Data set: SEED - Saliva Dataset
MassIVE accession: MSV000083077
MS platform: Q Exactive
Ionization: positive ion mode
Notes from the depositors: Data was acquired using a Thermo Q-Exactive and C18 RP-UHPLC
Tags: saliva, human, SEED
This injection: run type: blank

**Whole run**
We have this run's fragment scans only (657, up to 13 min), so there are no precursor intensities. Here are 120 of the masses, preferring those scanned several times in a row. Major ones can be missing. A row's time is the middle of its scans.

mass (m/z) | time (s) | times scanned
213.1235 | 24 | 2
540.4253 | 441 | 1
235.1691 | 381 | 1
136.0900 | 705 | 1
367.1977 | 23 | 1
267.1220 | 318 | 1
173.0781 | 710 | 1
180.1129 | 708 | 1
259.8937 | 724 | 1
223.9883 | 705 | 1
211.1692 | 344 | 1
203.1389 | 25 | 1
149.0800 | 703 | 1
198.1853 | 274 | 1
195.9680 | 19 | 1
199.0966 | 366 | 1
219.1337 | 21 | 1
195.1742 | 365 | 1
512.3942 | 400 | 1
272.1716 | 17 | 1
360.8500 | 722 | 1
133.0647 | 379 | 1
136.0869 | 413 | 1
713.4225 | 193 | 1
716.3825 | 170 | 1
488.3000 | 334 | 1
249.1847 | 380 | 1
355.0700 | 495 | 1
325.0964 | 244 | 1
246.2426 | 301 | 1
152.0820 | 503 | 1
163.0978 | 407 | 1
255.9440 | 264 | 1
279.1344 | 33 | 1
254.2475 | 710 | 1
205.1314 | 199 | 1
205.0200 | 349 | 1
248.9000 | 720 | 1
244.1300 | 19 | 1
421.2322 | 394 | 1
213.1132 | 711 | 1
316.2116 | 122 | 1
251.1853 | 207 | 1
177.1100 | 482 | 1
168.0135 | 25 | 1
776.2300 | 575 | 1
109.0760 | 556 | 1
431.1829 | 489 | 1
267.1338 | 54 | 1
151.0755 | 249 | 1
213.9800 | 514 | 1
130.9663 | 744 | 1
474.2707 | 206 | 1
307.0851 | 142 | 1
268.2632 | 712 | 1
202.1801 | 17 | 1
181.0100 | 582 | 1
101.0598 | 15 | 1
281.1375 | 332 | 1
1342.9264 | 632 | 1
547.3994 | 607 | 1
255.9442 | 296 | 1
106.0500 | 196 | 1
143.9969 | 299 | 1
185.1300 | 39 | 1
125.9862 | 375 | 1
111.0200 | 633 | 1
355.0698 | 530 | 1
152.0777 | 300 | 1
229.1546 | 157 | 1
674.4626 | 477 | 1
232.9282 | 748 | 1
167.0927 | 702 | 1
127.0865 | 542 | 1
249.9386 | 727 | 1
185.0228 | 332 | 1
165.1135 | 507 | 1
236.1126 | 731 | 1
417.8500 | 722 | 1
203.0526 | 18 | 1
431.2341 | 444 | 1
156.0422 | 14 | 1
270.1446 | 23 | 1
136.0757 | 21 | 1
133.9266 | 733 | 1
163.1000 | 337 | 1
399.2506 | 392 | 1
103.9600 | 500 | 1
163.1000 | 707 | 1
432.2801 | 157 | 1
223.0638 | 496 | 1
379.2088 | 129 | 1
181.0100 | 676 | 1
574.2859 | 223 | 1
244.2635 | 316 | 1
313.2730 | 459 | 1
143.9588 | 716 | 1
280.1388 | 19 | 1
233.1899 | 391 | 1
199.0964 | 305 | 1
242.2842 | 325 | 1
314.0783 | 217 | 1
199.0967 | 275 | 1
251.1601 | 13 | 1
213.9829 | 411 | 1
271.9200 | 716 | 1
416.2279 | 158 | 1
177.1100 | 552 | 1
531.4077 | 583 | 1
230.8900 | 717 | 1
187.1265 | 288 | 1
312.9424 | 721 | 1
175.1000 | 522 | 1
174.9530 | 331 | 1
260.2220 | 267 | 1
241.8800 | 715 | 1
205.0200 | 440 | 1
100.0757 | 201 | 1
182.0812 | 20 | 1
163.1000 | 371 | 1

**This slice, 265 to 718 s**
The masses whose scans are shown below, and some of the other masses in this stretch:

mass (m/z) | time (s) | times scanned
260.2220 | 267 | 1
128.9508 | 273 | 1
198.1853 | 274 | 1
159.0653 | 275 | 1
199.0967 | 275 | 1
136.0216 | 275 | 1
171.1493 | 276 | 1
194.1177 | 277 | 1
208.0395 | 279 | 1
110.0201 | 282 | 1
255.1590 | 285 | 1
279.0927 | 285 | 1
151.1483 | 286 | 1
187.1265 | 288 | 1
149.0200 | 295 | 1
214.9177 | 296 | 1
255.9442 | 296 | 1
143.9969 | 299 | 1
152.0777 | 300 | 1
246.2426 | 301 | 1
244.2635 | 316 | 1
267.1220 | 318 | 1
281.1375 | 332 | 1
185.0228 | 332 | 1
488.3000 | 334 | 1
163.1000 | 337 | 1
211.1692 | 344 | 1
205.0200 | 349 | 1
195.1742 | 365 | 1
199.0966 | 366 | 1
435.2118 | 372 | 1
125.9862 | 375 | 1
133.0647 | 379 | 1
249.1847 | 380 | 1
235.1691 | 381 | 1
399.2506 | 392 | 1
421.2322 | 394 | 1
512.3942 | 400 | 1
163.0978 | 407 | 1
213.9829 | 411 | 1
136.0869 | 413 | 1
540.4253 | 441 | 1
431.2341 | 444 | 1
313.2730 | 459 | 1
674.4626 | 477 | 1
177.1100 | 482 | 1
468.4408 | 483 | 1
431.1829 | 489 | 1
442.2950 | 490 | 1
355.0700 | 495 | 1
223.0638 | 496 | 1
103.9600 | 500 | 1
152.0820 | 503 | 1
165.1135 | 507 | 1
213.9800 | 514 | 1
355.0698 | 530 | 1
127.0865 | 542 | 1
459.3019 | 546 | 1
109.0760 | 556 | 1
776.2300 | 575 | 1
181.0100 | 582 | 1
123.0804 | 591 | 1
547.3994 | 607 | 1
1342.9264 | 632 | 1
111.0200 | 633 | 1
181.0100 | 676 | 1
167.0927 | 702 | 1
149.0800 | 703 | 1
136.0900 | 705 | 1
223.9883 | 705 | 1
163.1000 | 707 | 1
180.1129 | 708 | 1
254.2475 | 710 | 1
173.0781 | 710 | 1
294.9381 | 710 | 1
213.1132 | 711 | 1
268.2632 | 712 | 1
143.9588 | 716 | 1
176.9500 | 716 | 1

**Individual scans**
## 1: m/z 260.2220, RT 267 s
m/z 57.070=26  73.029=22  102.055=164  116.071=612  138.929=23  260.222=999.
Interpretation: C14H30NO3+; most likely C14H29NO3 as [M+H]+. No structure assigned. Confidence 0.89.
Peak formulas, by exact mass:
  57.070 = C4H9+
  102.055 = C4H8NO2+
  116.071 = C5H10NO2+
  260.222 = C14H30NO3+ precursor

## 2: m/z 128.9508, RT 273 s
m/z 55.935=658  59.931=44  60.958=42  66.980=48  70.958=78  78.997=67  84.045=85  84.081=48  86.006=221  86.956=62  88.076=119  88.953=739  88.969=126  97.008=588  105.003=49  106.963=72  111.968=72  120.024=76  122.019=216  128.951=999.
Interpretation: Reads as inorganic or metal-containing ion. Confidence 0.80.

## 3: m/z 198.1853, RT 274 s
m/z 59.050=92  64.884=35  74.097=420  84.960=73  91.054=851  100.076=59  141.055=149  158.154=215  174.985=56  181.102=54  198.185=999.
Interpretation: C12H24NO+; most likely C12H23NO as [M+H]+. No structure assigned. Confidence 0.78.
Peak formulas, by exact mass:
  59.050 = C3H7O+
  74.097 = C4H12N+
  91.054 = C7H7+
  100.076 = C5H10NO+
  158.154 = C9H20NO+
  198.185 = C12H24NO+ precursor

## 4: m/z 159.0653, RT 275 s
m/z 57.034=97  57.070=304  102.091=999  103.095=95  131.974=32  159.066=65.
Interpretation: The ion is C7H11O4+. A better scan would help confirm this.

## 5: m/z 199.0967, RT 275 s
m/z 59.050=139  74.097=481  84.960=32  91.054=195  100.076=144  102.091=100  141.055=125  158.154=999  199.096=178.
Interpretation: Best ion formula, uncertain: C10H15O4+. A better scan would help confirm this. Some main peaks are unassigned, so the spectrum may be mixed.

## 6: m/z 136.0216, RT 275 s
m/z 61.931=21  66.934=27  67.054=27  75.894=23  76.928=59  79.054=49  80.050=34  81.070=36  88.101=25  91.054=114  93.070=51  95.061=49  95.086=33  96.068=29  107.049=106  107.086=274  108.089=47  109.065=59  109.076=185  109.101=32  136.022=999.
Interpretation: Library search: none. No formula scored well.

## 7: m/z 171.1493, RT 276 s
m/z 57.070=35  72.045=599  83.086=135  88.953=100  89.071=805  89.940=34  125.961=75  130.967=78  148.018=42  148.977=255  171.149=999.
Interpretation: C9H19N2O+; most likely C9H18N2O as [M+H]+. No structure assigned. Confidence 0.87.
Peak formulas, by exact mass:
  57.070 = C4H9+
  72.045 = C3H6NO+
  83.086 = C6H11+
  89.071 = C3H9N2O+
  171.149 = C9H19N2O+ precursor
Structure candidates for C9H18N2O [M+H]+, most likely first:
  3-Cyclohexyl-1,1-dimethylurea, CN(C)C(=O)NC1CCCCC1, p=49%
  not listed, p=51%

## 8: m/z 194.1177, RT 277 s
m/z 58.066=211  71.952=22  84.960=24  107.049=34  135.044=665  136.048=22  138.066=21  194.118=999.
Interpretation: Tentatively (4-carboxyphenyl)methyl-trimethylazanium, C[N+](C)(C)Cc1ccc(C(=O)O)cc1 (C11H16NO2, [M]+). Confidence 0.57.
Peak formulas, by exact mass:
  58.066 = C3H8N+
  107.049 = C7H7O+
  135.044 = C8H7O2+
  194.118 = C11H16NO2+ precursor
Structure candidates for C11H16NO2 [M]+, most likely first:
  (4-carboxyphenyl)methyl-trimethylazanium, C[N+](C)(C)Cc1ccc(C(=O)O)cc1, p=57%
  (3-carboxyphenyl)methyl-trimethylazanium, C[N+](C)(C)Cc1cccc(C(=O)O)c1, p=6%
  not listed, p=37%

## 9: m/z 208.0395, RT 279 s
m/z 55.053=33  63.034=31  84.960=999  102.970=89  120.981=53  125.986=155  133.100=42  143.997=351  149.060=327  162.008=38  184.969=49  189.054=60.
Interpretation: Reads as inorganic or metal-containing ion. Confidence 0.80.

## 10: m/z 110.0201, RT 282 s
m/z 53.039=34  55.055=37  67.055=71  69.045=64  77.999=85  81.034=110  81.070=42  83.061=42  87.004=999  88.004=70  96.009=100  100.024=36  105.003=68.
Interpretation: Reads as inorganic or metal-containing ion. A better scan would help confirm this. Confidence 0.89.

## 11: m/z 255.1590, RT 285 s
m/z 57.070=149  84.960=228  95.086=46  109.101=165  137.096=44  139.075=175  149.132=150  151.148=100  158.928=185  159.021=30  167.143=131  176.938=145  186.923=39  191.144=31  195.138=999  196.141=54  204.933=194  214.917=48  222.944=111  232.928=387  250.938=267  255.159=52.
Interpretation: C14H23O4+; most likely C14H22O4 as [M+H]+. No structure assigned. Confidence 0.89.
Peak formulas, by exact mass:
  57.070 = C4H9+
  95.086 = C7H11+
  109.101 = C8H13+
  137.096 = C9H13O+
  139.075 = C8H11O2+
  149.132 = C11H17+
  151.148 = C11H19+
  167.143 = C11H19O+
  195.138 = C12H19O2+
  255.159 = C14H23O4+ precursor

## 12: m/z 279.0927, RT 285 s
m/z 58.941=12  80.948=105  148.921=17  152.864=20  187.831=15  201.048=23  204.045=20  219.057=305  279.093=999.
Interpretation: Best ion formula, uncertain: C18H16OP+.

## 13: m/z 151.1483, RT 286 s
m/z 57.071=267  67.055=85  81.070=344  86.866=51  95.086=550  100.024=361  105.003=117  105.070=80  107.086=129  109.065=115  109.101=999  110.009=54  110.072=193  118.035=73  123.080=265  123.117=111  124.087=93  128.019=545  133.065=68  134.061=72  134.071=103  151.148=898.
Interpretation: The ion is C11H19+. A better scan would help confirm this. Confidence 0.98.
Peak formulas, by exact mass:
  57.071 = C4H9+
  67.055 = C5H7+
  81.070 = C6H9+
  95.086 = C7H11+
  107.086 = C8H11+
  109.101 = C8H13+
  123.117 = C9H15+
  151.148 = C11H19+ precursor

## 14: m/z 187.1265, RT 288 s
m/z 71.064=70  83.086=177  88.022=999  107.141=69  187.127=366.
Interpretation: C9H19N2S+; most likely C9H18N2S as [M+H]+. No structure assigned. Confidence 0.91.
Peak formulas, by exact mass:
  83.086 = C6H11+
  88.022 = C3H6NS+
  187.127 = C9H19N2S+ precursor
Structure candidates for C9H18N2S [M+H]+, most likely first:
  3-butyl-2,3,6,7-tetrahydro-1,4-thiazepin-5-amine, CCCCC1CSCCC(N)=N1, p=14%
  3-(2-methylpropyl)-2,3,6,7-tetrahydro-1,4-thiazepin-5-amine, CC(C)CC1CSCCC(N)=N1, p=5%
  not listed, p=81%

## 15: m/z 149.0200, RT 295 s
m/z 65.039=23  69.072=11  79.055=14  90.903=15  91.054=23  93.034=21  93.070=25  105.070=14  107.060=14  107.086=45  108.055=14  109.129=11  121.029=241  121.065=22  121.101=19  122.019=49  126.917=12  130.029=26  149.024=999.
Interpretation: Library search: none. No formula scored well. Low-mass fragments fit 93.034 C6H5O+, 65.039 C5H5+.

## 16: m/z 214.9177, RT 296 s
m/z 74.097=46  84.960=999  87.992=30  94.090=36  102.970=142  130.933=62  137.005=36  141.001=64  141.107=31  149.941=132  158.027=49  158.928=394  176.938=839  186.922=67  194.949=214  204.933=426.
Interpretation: Reads as inorganic or metal-containing ion. Confidence 0.80.

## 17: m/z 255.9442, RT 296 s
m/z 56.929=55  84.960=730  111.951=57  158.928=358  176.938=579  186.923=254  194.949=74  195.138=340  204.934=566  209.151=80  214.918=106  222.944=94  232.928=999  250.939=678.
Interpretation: Reads as inorganic or metal-containing ion. Confidence 0.80.

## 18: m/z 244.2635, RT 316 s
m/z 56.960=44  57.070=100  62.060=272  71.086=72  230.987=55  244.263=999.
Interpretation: C15H34NO+; most likely C15H33NO as [M+H]+. No structure assigned. Confidence 0.79.
Peak formulas, by exact mass:
  57.070 = C4H9+
  62.060 = C2H8NO+
  71.086 = C5H11+
  244.263 = C15H34NO+ precursor
Structure candidates for C15H33NO [M+H]+, most likely first:
  2-(tridecan-2-ylamino)ethanol, CCCCCCCCCCCC(C)NCCO, p=11%
  laurixamine, CCCCCCCCCCCCOCCCN, p=7%
  2-(11-methyldodecoxy)ethanamine, CC(C)CCCCCCCCCCOCCN, p=4%
  not listed, p=78%

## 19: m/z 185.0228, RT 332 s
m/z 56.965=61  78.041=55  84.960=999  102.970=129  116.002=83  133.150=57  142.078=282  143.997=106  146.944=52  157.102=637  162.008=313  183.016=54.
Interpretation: Reads as inorganic or metal-containing ion. Confidence 0.80.

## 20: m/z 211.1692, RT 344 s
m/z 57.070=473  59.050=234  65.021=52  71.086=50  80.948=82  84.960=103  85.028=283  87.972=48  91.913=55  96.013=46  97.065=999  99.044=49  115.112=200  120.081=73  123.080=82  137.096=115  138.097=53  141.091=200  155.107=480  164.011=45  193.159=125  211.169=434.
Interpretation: C13H23O2+; most likely C13H22O2 as [M+H]+. No structure assigned. Confidence 0.88. Class: Organooxygen compounds.
Peak formulas, by exact mass:
  57.070 = C4H9+
  59.050 = C3H7O+
  71.086 = C5H11+
  85.028 = C4H5O2+
  97.065 = C6H9O+
  99.044 = C5H7O2+
  115.112 = C7H15O+
  123.080 = C8H11O+
  137.096 = C9H13O+
  141.091 = C8H13O2+
  155.107 = C9H15O2+
  193.159 = C13H21O+
  211.169 = C13H23O2+ precursor

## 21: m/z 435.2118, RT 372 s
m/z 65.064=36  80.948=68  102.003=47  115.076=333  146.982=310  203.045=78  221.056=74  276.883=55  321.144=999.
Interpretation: C18H37NaO8P+; most likely C18H37O8P as [M+Na]+. No structure assigned. Confidence 0.98. Class: Organic phosphoric acids and derivatives.
Peak formulas, by exact mass:
  115.076 = C6H11O2+
  146.982 = C2H5NaO4P+
  203.045 = C6H13NaO4P+
  221.056 = C6H15NaO5P+
  321.144 = C12H27NaO6P+
Structure candidates for C18H37O8P [M+Na]+, most likely first:
  bis(2-butoxyethyl) 2-(4-oxobutoxy)ethyl phosphate, CCCCOCCOP(=O)(OCCOCCCC)OCCOCCCC=O, p=11%
  CCCCOCCOP(=O)(OCCOCCCC)OCCOC(=O)CCC (in silico), p=8%
  CCCCOCCOP(=O)(OCCOCCCC)OCCOC(=O)C(C)C (in silico), p=3%
  not listed, p=78%

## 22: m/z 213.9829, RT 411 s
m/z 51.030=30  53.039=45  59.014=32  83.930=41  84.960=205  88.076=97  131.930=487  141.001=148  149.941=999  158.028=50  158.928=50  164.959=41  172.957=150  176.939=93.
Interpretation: Reads as inorganic or metal-containing ion. Confidence 0.80.

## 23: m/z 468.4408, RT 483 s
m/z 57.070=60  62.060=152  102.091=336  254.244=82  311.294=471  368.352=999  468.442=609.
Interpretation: Tentatively CCCCCCCCCCCCCCCCCC(=O)OCCN1C(C)(C)CC(O)CC1(C)C or a related isomer (C29H57NO3, [M+H]+). Confidence 0.51. Class: Fatty Acyls.
Peak formulas, by exact mass:
  57.070 = C4H9+
  62.060 = C2H8NO+
  102.091 = C5H12NO+
  311.294 = C20H39O2+
  368.352 = C23H46NO2+
  468.442 = C29H58NO3+ precursor

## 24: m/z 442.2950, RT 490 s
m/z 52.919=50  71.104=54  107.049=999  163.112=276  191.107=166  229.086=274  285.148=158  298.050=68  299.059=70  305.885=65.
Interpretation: C27H40NO4+; most likely C27H36O4 as [M+NH4]+. No structure assigned. Confidence 0.94. Class: Benzene and substituted derivatives.
Peak formulas, by exact mass:
  107.049 = C7H7O+
  163.112 = C11H15O+
  191.107 = C12H15O2+
  229.086 = C14H13O3+
  285.148 = C18H21O3+

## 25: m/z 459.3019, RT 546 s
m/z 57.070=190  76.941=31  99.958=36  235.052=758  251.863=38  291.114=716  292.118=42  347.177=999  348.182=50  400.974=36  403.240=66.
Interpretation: C28H44O3P+; most likely C28H43O3P as [M+H]+. No structure assigned. Confidence 0.90. Class: Benzene and substituted derivatives.
Peak formulas, by exact mass:
  57.070 = C4H9+
  235.052 = C12H12O3P+
  291.114 = C16H20O3P+
  347.177 = C20H28O3P+
  403.240 = C24H36O3P+
Structure candidates for C28H43O3P [M+H]+, most likely first:
  bis(2,4-ditert-butylphenyl) hydrogen phosphite, CC(C)(C)c1ccc(OP(O)Oc2ccc(C(C)(C)C)cc2C(C)(C)C)c(C(C)(C)C)c1, p=49%
  bis(3,5-ditert-butylphenyl) hydrogen phosphite, CC(C)(C)c1cc(OP(O)Oc2cc(C(C)(C)C)cc(C(C)(C)C)c2)cc(C(C)(C)C)c1, p=3%
  bis(3,4-ditert-butylphenyl) hydrogen phosphite, CC(C)(C)c1ccc(OP(O)Oc2ccc(C(C)(C)C)c(C(C)(C)C)c2)cc1C(C)(C)C, p=3%
  not listed, p=45%

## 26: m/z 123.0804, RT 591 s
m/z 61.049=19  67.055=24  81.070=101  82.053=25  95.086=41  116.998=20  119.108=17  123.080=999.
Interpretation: C8H11O+; most likely C8H10O as [M+H]+. No structure assigned. Confidence 0.92.
Peak formulas, by exact mass:
  67.055 = C5H7+
  81.070 = C6H9+
  95.086 = C7H11+
  123.080 = C8H11O+ precursor
Structure candidates for C8H10O [M+H]+, most likely first:
  4-Ethylphenol, CCc1ccc(O)cc1, p=17%
  2-Phenylethanol, OCCc1ccccc1, p=4%
  2-Ethylphenol, CCc1ccccc1O, p=3%
  2-Methylbenzyl alcohol, Cc1ccccc1CO, p=3%
  not listed, p=73%

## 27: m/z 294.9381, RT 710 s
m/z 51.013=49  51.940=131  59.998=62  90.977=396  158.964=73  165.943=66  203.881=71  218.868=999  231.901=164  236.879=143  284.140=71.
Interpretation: Reads as salt cluster ion. Confidence 0.80.

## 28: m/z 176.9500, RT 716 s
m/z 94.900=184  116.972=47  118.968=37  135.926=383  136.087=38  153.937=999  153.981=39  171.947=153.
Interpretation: Reads as inorganic or metal-containing ion. Confidence 0.80.

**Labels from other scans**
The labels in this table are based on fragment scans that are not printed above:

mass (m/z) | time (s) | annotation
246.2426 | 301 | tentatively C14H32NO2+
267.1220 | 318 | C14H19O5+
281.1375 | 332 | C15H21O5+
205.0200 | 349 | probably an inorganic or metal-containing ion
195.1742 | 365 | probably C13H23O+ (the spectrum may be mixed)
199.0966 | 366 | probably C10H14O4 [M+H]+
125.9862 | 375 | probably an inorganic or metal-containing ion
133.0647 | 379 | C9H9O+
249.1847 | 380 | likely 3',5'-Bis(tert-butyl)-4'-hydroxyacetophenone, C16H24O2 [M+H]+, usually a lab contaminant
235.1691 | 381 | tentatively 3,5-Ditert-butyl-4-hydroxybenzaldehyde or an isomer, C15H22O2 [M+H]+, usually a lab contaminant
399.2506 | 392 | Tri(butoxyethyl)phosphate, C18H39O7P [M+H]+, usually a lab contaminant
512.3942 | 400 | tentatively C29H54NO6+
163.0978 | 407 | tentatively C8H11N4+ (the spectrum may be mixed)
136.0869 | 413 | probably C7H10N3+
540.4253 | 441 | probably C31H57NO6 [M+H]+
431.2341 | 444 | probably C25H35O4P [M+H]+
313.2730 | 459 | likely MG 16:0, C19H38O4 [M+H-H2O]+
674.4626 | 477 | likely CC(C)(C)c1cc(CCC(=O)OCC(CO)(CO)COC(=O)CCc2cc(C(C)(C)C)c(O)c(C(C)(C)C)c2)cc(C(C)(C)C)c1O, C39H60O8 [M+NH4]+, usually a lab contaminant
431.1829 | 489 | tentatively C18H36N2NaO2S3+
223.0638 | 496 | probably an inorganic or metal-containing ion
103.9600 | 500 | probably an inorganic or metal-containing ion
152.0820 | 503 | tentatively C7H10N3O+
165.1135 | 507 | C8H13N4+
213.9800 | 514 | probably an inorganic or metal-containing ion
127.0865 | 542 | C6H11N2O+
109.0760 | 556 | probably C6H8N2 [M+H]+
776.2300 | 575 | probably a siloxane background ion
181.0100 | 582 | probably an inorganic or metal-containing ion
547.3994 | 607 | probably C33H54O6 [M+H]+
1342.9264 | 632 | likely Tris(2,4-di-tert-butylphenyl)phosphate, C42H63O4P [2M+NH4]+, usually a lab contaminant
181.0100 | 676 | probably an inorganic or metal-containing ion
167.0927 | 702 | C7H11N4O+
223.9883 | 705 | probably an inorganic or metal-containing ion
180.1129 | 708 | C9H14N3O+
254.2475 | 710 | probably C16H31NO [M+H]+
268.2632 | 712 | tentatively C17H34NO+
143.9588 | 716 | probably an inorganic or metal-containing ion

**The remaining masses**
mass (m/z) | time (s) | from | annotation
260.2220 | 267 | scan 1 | probably C14H29NO3 [M+H]+
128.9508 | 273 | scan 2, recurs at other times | probably an inorganic or metal-containing ion (perhaps background, or a peak's tail)
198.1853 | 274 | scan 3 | probably C12H23NO [M+H]+
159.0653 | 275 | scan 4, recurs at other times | probably C7H11O4+ (perhaps background, or a peak's tail)
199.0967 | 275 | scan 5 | tentatively C10H15O4+ (the spectrum may be mixed)
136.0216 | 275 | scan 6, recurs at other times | unassigned (perhaps background, or a peak's tail)
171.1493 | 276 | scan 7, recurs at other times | probably C9H18N2O [M+H]+ (perhaps background, or a peak's tail)
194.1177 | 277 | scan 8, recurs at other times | tentatively (4-carboxyphenyl)methyl-trimethylazanium, C11H16NO2 [M]+, usually a lab contaminant (perhaps background, or a peak's tail)
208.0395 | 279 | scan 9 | probably an inorganic or metal-containing ion
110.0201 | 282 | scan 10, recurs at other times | probably an inorganic or metal-containing ion (perhaps background, or a peak's tail)
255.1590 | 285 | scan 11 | probably C14H22O4 [M+H]+
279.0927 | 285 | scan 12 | tentatively C18H16OP+
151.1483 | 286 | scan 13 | probably C11H19+
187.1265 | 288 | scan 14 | probably C9H18N2S [M+H]+
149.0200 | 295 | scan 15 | unassigned
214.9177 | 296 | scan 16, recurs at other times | probably an inorganic or metal-containing ion (perhaps background, or a peak's tail)
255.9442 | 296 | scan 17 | probably an inorganic or metal-containing ion
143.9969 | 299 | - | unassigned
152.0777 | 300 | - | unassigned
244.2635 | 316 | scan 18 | probably C15H33NO [M+H]+
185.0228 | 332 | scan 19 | probably an inorganic or metal-containing ion
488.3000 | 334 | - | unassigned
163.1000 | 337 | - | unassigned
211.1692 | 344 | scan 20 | probably C13H22O2 [M+H]+
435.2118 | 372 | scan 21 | probably C18H37O8P [M+Na]+
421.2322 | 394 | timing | probably [M+Na]+ of the molecule that gives 399.2506 (Tri(butoxyethyl)phosphate), usually a lab contaminant
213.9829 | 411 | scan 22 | probably an inorganic or metal-containing ion
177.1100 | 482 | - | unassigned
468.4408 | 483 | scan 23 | tentatively CCCCCCCCCCCCCCCCCC(=O)OCCN1C(C)(C)CC(O)CC1(C)C or an isomer, C29H57NO3 [M+H]+, usually a lab contaminant
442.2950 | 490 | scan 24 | probably C27H36O4 [M+NH4]+
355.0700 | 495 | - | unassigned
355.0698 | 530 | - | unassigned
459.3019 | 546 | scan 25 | probably C28H43O3P [M+H]+
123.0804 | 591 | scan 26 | probably C8H10O [M+H]+
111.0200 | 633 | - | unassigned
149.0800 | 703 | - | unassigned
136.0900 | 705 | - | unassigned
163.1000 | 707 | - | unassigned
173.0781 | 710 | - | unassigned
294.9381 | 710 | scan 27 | probably a salt cluster ion
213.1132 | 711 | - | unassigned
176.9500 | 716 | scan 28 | probably an inorganic or metal-containing ion

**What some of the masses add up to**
- At 392 s, 2 masses probably come from one molecule, Tri(butoxyethyl)phosphate (C18H39O7P), usually a lab contaminant: 399.2506 [M+H]+ and 421.2322 [M+Na]+.